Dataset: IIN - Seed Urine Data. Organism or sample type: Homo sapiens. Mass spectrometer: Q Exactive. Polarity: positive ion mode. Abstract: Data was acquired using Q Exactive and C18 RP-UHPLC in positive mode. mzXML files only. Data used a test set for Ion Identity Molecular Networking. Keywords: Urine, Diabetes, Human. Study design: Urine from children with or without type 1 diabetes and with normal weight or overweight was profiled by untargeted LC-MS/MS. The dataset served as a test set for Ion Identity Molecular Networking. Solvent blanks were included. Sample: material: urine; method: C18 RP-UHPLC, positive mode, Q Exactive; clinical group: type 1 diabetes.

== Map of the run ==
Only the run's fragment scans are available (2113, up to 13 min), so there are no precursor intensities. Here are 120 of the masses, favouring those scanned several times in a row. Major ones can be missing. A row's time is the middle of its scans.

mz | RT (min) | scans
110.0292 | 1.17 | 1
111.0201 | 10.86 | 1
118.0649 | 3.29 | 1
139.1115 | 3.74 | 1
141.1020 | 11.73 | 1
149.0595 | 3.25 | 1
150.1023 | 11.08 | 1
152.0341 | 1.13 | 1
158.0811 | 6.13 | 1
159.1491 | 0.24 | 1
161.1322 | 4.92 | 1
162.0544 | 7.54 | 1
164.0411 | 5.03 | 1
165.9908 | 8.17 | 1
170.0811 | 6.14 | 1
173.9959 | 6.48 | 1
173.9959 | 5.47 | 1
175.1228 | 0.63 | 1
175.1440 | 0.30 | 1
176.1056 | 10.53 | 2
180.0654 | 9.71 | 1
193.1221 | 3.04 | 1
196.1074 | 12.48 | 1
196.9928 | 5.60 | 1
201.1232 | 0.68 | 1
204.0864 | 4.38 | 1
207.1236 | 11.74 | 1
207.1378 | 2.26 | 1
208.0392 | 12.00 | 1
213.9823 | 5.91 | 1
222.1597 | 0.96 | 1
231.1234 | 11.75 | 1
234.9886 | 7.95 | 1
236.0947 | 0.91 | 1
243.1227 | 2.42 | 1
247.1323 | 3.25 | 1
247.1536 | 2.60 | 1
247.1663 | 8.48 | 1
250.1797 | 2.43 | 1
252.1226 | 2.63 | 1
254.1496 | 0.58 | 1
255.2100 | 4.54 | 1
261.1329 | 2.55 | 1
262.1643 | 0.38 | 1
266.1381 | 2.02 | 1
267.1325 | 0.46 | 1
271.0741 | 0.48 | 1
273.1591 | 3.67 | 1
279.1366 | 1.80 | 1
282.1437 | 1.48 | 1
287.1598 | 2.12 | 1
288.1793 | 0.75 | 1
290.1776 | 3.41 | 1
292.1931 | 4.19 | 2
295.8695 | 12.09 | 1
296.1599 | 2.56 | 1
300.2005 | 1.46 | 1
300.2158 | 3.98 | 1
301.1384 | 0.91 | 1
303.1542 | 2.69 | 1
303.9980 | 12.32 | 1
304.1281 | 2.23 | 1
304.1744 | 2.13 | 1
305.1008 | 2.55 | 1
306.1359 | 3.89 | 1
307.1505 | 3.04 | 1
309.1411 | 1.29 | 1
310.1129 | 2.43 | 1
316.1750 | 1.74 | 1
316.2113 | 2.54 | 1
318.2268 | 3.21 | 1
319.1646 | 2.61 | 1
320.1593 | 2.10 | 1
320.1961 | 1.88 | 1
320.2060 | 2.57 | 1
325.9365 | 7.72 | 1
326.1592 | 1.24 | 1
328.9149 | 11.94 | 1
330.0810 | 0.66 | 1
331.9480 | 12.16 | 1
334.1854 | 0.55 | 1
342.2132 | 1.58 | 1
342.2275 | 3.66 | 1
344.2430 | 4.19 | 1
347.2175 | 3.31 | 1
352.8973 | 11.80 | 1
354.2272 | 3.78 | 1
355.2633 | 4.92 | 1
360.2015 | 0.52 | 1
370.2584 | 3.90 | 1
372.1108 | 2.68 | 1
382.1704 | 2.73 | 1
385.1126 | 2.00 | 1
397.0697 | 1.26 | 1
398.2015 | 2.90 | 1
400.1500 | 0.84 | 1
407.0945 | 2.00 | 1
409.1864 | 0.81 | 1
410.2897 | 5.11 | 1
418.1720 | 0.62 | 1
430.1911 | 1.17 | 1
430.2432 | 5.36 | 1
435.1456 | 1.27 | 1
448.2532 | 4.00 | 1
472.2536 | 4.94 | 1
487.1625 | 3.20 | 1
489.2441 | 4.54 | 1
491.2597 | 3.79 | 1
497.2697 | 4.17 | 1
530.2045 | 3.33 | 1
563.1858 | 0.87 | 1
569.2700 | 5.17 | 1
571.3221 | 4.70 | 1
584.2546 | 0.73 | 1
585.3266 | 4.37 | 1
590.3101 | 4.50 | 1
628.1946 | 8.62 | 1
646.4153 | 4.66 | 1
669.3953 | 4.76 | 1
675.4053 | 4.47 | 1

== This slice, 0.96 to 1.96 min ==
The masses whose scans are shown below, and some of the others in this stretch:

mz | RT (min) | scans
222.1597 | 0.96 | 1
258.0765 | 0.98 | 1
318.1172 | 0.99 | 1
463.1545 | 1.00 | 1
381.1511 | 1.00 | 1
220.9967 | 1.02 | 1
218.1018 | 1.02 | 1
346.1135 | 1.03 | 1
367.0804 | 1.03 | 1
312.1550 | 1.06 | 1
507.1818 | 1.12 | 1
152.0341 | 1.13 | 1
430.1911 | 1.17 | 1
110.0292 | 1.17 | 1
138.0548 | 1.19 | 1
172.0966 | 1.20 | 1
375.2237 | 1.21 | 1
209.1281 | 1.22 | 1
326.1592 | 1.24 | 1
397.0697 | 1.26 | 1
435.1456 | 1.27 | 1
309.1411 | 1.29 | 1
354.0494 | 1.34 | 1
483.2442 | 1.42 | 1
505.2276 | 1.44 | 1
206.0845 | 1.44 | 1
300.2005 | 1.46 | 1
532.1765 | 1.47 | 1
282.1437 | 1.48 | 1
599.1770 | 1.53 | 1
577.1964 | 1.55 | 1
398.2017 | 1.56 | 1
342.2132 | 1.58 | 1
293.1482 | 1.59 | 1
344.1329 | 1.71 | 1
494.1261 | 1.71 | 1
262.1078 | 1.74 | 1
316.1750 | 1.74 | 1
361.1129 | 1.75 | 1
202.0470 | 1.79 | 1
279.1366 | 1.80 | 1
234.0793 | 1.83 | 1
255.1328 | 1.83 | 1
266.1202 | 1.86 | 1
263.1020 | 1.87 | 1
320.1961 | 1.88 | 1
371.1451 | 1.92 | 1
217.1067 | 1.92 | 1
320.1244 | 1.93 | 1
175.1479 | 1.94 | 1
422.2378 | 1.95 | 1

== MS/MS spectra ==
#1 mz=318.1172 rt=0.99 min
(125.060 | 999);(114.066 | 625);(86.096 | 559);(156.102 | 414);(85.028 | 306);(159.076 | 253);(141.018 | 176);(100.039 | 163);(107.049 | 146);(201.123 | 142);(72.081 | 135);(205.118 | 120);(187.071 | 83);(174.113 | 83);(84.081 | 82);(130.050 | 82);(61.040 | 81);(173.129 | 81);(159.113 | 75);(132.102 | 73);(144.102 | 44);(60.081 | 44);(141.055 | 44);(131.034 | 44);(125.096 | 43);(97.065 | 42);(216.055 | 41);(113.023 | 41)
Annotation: Best ion formula, uncertain: C13H20NO8+. This scan alone may not settle the call. Estimated probability 0.85.
Assigned peaks: 85.028: C4H5O2+; 97.065: C6H9O+; 107.049: C7H7O+; 113.023: C5H5O3+; 125.060: C7H9O2+ (loss of C6H11NO6); 125.096: C8H13O+ (loss of C5H7NO7); 131.034: C5H7O4+ (loss of C8H13NO4); 141.018: C6H5O4+ (loss of C7H15NO4); 141.055: C7H9O3+ (loss of C6H11NO5); 156.102: C8H14NO2+ (loss of C5H6O6); 174.113: C8H16NO3+ (loss of C5H4O5)

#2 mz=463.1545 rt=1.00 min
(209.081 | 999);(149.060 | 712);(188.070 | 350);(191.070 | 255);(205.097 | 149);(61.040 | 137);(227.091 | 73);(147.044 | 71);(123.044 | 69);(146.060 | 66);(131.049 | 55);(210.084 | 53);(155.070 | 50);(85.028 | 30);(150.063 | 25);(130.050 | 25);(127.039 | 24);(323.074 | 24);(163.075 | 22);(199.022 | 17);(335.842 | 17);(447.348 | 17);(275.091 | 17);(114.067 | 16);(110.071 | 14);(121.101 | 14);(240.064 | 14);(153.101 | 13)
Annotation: Fragments with one fitting formula: 123.044 C7H7O2+. Ranked ion formulas (unconfirmed): C18H27N2O12+ 0.48. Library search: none.

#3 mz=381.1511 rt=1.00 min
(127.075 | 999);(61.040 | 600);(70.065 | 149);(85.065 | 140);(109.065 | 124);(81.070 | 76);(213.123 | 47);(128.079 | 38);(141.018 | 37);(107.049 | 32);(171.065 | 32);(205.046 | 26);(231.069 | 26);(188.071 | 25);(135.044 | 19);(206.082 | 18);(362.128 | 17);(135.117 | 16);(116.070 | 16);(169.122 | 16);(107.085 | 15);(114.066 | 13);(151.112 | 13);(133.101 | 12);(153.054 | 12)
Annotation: Fragments with one fitting formula: 127.075 C7H11O2+, 109.065 C7H9O+, 85.065 C5H9O+, 81.070 C6H9+, 70.065 C4H8N+. Ranked ion formulas (unconfirmed): C14H25N2O10+ 0.13. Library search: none.

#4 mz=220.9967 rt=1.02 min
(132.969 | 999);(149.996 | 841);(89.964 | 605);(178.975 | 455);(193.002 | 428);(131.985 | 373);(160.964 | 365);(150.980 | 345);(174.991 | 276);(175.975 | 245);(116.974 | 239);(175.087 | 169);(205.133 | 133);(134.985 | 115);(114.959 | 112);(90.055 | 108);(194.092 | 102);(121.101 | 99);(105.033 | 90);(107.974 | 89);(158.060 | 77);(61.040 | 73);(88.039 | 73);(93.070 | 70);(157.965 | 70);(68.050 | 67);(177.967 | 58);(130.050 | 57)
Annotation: Reads as inorganic or metal-containing ion. Estimated probability 0.80.

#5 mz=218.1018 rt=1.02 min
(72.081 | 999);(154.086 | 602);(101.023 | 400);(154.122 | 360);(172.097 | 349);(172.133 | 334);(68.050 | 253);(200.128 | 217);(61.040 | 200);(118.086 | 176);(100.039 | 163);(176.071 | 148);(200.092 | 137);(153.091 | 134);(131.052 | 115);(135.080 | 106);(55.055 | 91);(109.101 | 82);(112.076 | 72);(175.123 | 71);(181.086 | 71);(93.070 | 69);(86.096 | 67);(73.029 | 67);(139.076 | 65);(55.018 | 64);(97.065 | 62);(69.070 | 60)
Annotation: [M+H]+ of C9H15NO5; best candidate, uncertain: 2-(3-carboxypropanoylamino)-3-methylbutanoic acid, CC(C)C(NC(=O)CCC(=O)O)C(=O)O. Estimated probability 0.69. Class: Carboxylic acids and derivatives.
Assigned peaks: 55.018: C3H3O+ (loss of C6H13NO4); 55.055: C4H7+ (loss of C5H9NO5); 68.050: C4H6N+ (loss of C5H10O5); 69.070: C5H9+ (loss of C4H7NO5); 72.081: C4H10N+ (loss of C5H6O5); 73.029: C3H5O2+ (loss of C6H11NO3); 86.096: C5H12N+ (loss of C4H4O5); 93.070: C7H9+ (loss of C2H7NO5); 97.065: C6H9O+ (loss of C3H7NO4); 100.039: C4H6NO2+ (loss of C5H10O3); 101.023: C4H5O3+ (loss of C5H11NO2); 109.101: C8H13+ (loss of CH3NO5); 112.076: C6H10NO+ (loss of C3H6O4); 118.086: C5H12NO2+ (loss of C4H4O3); 139.076: C8H11O2+ (loss of CH5NO3); 154.086: C8H12NO2+ (loss of CH2O2 + H2O); 172.097: C8H14NO3+ (loss of CH2O2); 200.092: C9H14NO4+ (loss of H2O)
Possible structures for C9H15NO5 [M+H]+ (probability): 2-(3-carboxypropanoylamino)-3-methylbutanoic acid, CC(C)C(NC(=O)CCC(=O)O)C(=O)O: 0.69; N-(3-carboxypropanoyl)-norvaline, CCCC(NC(=O)CCC(=O)O)C(=O)O: 0.04; not listed: 0.27

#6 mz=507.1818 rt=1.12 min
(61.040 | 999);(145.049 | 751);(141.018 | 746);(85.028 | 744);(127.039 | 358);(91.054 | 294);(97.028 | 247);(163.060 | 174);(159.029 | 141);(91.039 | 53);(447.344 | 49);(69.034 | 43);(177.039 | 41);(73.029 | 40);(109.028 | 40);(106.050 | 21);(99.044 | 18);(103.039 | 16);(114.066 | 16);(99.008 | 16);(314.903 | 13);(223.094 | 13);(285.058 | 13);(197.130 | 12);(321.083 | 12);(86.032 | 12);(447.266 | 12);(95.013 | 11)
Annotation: Best ion formula, uncertain: C24H28N4NaO7+. Another ion of the same compound would help confirm this. Estimated probability 0.54.
Assigned peaks: 69.034: C4H5O+; 73.029: C3H5O2+; 85.028: C4H5O2+; 91.039: C3H7O3+; 91.054: C7H7+; 97.028: C5H5O2+; 109.028: C6H5O2+; 127.039: C6H7O3+; 141.018: C6H5O4+; 145.049: C6H9O4+; 159.029: C6H7O5+; 163.060: C6H11O5+; 177.039: C6H9O6+

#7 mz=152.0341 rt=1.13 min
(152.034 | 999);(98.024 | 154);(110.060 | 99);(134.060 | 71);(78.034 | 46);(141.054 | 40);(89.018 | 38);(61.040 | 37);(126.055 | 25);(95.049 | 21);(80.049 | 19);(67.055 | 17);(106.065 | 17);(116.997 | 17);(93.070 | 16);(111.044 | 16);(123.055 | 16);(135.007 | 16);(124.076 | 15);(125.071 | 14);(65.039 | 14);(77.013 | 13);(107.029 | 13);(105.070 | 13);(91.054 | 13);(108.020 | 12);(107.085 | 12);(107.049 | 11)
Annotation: Best ion formula, uncertain: C7H6NO3+. The call may need more than this one scan.

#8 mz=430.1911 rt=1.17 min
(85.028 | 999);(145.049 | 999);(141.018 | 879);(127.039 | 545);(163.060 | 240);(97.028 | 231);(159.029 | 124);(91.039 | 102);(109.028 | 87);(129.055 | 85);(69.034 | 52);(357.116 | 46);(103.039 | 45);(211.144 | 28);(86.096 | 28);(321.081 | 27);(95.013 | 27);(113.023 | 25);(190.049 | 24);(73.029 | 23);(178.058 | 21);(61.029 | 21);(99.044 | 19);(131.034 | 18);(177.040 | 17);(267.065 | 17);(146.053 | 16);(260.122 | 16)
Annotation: Fragments with one fitting formula: 159.029 C6H7O5+, 145.049 C6H9O4+, 129.055 C6H9O3+, 127.039 C6H7O3+, 109.028 C6H5O2+, 97.028 C5H5O2+, 91.039 C3H7O3+, 85.028 C4H5O2+, 69.034 C4H5O+. Formula: undetermined. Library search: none.

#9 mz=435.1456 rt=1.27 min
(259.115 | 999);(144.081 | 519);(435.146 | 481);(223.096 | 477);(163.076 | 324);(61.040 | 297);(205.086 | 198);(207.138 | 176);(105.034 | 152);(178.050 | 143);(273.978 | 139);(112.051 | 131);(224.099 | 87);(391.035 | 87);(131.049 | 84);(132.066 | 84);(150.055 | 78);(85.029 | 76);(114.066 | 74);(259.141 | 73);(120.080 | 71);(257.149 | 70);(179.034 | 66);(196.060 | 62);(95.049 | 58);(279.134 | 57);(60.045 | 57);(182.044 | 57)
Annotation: Neutral losses: C6H8O6 to 259.115. Fragments with one fitting formula: 144.081 C10H10N+, 132.066 C5H10NO3+, 120.080 C8H10N+, 114.066 C4H8N3O+, 112.051 C4H6N3O+, 95.049 C6H7O+, 85.029 C4H5O2+, 60.045 C2H6NO+. Formula: undetermined. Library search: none.

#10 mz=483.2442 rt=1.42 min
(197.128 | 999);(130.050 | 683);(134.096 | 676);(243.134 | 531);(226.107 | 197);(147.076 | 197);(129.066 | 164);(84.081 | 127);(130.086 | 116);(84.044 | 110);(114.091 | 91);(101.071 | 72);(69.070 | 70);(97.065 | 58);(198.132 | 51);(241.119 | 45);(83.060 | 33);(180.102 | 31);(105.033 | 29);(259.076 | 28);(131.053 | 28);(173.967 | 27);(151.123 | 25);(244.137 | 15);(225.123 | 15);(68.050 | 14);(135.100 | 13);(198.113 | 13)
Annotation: Fragments with one fitting formula: 147.076 C5H11N2O3+, 134.096 C9H12N+, 130.086 C6H12NO2+, 130.050 C5H8NO3+, 129.066 C5H9N2O2+, 114.091 C6H12NO+, 101.071 C4H9N2O+, 97.065 C6H9O+, 84.081 C5H10N+, 84.044 C4H6NO+, 69.070 C5H9+. Ranked ion formulas (unconfirmed): C22H35N4O8+ 0.23. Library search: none.

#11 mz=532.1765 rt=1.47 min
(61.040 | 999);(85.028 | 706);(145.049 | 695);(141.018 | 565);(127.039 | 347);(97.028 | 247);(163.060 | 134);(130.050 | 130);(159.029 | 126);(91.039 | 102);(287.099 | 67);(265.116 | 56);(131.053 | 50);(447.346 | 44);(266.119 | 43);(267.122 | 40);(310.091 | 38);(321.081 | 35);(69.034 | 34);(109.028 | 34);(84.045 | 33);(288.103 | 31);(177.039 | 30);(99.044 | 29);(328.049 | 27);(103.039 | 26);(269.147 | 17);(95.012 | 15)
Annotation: Fragments with one fitting formula: 130.050 C5H8NO3+, 127.039 C6H7O3+, 97.028 C5H5O2+, 91.039 C3H7O3+, 85.028 C4H5O2+. Ranked ion formulas (unconfirmed): C21H30N3O13+ 0.42. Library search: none.

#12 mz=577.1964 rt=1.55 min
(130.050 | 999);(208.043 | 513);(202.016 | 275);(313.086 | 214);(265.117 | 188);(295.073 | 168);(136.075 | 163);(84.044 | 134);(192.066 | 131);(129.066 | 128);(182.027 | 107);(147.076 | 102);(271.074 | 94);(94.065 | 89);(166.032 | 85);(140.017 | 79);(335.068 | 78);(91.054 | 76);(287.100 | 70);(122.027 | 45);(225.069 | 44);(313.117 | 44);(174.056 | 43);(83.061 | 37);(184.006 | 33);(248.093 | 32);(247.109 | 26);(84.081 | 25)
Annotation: Fragments with one fitting formula: 147.076 C5H11N2O3+, 130.050 C5H8NO3+, 129.066 C5H9N2O2+, 94.065 C6H8N+, 91.054 C7H7+, 84.044 C4H6NO+. Formula: undetermined. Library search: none.

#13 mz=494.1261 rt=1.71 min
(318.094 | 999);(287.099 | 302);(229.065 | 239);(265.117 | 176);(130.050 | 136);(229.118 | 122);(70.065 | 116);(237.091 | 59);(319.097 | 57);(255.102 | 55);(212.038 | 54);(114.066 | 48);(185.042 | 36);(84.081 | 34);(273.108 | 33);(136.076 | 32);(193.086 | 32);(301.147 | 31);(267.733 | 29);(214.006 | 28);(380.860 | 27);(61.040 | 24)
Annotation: Ion C20H25NNaO12+, likely [M+Na]+ of C20H25NO12; structure open. Another ion of the same compound would help confirm this. Estimated probability 0.77.
Assigned peaks: 70.065: C4H8N+; 130.050: C5H8NO3+; 229.065: C17H9O+; 237.091: C16H13O2+; 255.102: C16H15O3+; 287.099: C12H17NO7+•; 318.094: C14H17NNaO6+ (loss of C6H8O6)

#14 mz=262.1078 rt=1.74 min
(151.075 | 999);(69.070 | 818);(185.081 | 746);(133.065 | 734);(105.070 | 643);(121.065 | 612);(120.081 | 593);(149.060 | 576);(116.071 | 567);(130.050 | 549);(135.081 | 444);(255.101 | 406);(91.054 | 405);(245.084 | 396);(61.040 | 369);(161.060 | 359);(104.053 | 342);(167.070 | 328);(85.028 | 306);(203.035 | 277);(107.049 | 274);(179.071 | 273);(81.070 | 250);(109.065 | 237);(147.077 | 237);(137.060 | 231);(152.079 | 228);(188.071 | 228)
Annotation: Best ion formula, uncertain: C14H16NO4+. Estimated probability 0.60.
Assigned peaks: 69.070: C5H9+ (loss of C9H7NO4); 81.070: C6H9+ (loss of C8H7NO4); 85.028: C4H5O2+ (loss of C10H11NO2); 91.054: C7H7+ (loss of C7H9NO4); 105.070: C8H9+ (loss of C6H7NO4); 107.049: C7H7O+ (loss of C7H9NO3); 109.065: C7H9O+ (loss of C7H7NO3); 116.071: C5H10NO2+ (loss of C9H6O2); 120.081: C8H10N+ (loss of C6H6O4); 121.065: C8H9O+ (loss of C6H7NO3); 130.050: C5H8NO3+ (loss of C9H8O); 133.065: C9H9O+ (loss of C5H7NO3); 135.081: C9H11O+ (loss of C5H5NO3); 137.060: C8H9O2+ (loss of C6H7NO2); 149.060: C9H9O2+ (loss of C5H7NO2); 151.075: C9H11O2+ (loss of C5H5NO2); 161.060: C10H9O2+ (loss of C4H7NO2); 167.070: C9H11O3+ (loss of C5H5NO); 179.071: C10H11O3+ (loss of C4H5NO); 185.081: C9H13O4+ (loss of C5H3N); 188.071: C11H10NO2+ (loss of C3H6O2); 203.035: C11H7O4+ (loss of C3H9N)

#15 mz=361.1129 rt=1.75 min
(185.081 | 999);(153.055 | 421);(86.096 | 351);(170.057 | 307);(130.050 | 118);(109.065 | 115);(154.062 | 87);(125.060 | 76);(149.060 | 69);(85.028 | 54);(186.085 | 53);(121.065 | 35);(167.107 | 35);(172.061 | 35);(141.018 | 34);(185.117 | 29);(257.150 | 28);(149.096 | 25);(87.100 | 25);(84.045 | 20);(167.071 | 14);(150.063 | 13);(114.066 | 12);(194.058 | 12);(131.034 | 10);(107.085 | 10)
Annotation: Neutral losses: C6H8O6 to 185.081. Fragments with one fitting formula: 153.055 C8H9O3+, 130.050 C5H8NO3+, 125.060 C7H9O2+, 109.065 C7H9O+, 86.096 C5H12N+, 85.028 C4H5O2+. Often a marker: 86.096 (leucine or isoleucine immonium); isomers are possible. Formula: undetermined. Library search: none.

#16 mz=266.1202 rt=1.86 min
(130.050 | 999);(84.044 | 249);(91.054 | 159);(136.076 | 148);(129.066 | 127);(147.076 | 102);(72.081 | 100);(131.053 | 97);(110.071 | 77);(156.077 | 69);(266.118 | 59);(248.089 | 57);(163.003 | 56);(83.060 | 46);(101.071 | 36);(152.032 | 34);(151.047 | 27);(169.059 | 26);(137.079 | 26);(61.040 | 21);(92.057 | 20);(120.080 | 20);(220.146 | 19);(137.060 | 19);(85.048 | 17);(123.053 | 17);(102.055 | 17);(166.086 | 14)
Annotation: Fragments with one fitting formula: 136.076 C8H10NO+, 129.066 C5H9N2O2+, 91.054 C7H7+, 84.044 C4H6NO+, 72.081 C4H10N+. Often a marker: 91.054 (benzyl or tropylium), 84.044 (glutamate or glutamine fragment); isomers are possible. Formula: undetermined. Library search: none.

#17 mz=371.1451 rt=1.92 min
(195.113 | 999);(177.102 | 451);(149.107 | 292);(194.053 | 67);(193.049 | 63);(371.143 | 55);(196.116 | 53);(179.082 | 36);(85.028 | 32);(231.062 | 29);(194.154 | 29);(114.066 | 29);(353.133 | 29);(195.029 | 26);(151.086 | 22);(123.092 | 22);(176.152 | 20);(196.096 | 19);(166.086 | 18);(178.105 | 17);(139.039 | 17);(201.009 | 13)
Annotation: Neutral losses: C6H8O6 to 195.113. Ranked ion formulas (unconfirmed): C16H23N2O8+ 0.68. The first would be C16H22N2O8 as [M+H]+. Under C16H23N2O8+: fragments: 195.113 C10H15N2O2+, 193.049 C10H9O4+, 177.102 C10H13N2O+, 149.107 C9H13N2+. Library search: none.

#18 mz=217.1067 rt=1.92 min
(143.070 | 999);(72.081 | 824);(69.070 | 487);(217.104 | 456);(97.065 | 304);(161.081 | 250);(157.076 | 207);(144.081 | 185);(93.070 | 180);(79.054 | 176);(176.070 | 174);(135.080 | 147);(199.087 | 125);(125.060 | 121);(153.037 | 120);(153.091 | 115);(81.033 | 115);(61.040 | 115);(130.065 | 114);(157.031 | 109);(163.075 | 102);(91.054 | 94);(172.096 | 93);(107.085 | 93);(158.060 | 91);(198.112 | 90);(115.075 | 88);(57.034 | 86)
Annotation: Best ion formula, uncertain: C10H17O5+. Estimated probability 0.81.
Assigned peaks: 57.034: C3H5O+ (loss of C7H12O4); 69.070: C5H9+ (loss of C5H8O5); 79.054: C6H7+ (loss of C4H10O5); 81.033: C5H5O+ (loss of C5H12O4); 91.054: C7H7+; 93.070: C7H9+ (loss of C3H8O5); 97.065: C6H9O+ (loss of C4H8O4); 107.085: C8H11+ (loss of C2H6O5); 115.075: C6H11O2+ (loss of C4H6O3); 125.060: C7H9O2+ (loss of C3H8O3); 135.080: C9H11O+; 143.070: C7H11O3+ (loss of C3H6O2); 153.091: C9H13O2+ (loss of CH2O2 + H2O); 161.081: C7H13O4+ (loss of C3H4O); 163.075: C10H11O2+ (loss of 3 H2O)

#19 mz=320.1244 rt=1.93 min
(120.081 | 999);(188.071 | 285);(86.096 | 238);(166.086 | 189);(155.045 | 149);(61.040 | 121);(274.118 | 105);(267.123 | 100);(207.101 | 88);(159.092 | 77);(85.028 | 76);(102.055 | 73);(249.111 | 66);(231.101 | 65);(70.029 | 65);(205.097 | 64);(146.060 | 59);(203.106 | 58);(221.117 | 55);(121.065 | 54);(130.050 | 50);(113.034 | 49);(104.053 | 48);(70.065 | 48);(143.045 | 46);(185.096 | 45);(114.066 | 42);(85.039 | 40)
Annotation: Tentatively aspartyltryptophan, NC(CC(=O)O)C(=O)NC(Cc1c[nH]c2ccccc12)C(=O)O or a related isomer (C15H17N3O5, [M+H]+). Estimated probability 0.51. Class: Carboxylic acids and derivatives.
Assigned peaks: 70.029: C3H4NO+; 70.065: C4H8N+; 85.028: C4H5O2+; 85.039: C3H5N2O+; 86.096: C5H12N+; 102.055: C4H8NO2+; 113.034: C4H5N2O2+; 114.066: C4H8N3O+; 120.081: C8H10N+; 121.065: C8H9O+ (loss of C7H9N3O4); 130.050: C5H8NO3+ (loss of C10H10N2O2); 143.045: C5H7N2O3+ (loss of C10H11NO2); 146.060: C9H8NO+ (loss of C6H10N2O4); 155.045: C6H7N2O3+ (loss of C9H11NO2); 159.092: C10H11N2+ (loss of C5H7NO5); 166.086: C9H12NO2+ (loss of C6H6N2O3); 185.096: C13H13O+ (loss of C2H5N3O4); 188.071: C11H10NO2+ (loss of C4H8N2O3); 203.106: C13H15O2+ (loss of C2H3N3O3); 205.097: C11H13N2O2+ (loss of C4H5NO3); 207.101: C12H15O3+ (loss of C3H3N3O2); 221.117: C13H17O3+ (loss of C2HN3O2); 231.101: C14H15O3+ (loss of CH3N3O2); 249.111: C14H17O4+ (loss of CHN3O); 274.118: C14H16N3O3+ (loss of CH2O2)
Possible structures for C15H17N3O5 [M+H]+ (probability): aspartyltryptophan, NC(CC(=O)O)C(=O)NC(Cc1c[nH]c2ccccc12)C(=O)O: 0.20; not listed: 0.80

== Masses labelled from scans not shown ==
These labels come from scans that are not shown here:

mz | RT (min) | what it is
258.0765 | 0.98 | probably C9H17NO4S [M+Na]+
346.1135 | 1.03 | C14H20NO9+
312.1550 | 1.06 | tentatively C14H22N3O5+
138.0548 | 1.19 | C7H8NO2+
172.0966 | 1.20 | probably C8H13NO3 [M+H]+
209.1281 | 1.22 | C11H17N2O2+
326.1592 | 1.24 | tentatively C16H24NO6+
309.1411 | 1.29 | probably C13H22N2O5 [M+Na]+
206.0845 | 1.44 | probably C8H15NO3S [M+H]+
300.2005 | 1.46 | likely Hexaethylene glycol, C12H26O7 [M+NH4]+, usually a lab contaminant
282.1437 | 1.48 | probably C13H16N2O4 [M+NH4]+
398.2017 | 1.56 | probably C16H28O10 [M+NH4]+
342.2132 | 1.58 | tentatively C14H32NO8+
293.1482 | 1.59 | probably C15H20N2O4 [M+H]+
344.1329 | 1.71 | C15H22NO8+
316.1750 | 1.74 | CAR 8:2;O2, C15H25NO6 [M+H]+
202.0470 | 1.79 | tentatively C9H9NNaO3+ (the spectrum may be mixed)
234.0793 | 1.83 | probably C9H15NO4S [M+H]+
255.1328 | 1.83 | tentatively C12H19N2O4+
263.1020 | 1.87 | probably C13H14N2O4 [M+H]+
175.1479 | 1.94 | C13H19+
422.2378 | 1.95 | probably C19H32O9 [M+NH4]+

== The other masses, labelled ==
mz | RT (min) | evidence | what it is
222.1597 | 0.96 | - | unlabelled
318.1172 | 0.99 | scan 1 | tentatively C13H20NO8+
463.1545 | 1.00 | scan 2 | unlabelled
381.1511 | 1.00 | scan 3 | unlabelled
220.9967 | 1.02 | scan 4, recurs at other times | probably an inorganic or metal-containing ion (perhaps background, or a peak's tail)
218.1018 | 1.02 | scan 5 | tentatively 2-(3-carboxypropanoylamino)-3-methylbutanoic acid, C9H15NO5 [M+H]+
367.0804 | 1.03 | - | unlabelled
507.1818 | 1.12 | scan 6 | tentatively C24H28N4NaO7+
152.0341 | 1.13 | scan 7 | tentatively C7H6NO3+
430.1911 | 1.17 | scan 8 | unlabelled
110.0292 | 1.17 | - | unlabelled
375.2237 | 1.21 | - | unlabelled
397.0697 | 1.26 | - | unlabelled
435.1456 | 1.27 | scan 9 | unlabelled
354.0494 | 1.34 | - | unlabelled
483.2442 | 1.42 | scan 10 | unlabelled
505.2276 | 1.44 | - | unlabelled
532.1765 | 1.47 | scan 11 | unlabelled
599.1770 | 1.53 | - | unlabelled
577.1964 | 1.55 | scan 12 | unlabelled
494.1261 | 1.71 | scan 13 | probably C20H25NO12 [M+Na]+
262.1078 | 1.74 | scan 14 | tentatively C14H16NO4+
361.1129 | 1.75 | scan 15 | unlabelled
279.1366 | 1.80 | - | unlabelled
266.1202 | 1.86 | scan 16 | unlabelled
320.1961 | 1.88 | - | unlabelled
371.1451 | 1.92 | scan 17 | unlabelled
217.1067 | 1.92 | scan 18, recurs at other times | tentatively C10H17O5+ (perhaps background, or a peak's tail)
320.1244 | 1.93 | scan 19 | tentatively aspartyltryptophan or an isomer, C15H17N3O5 [M+H]+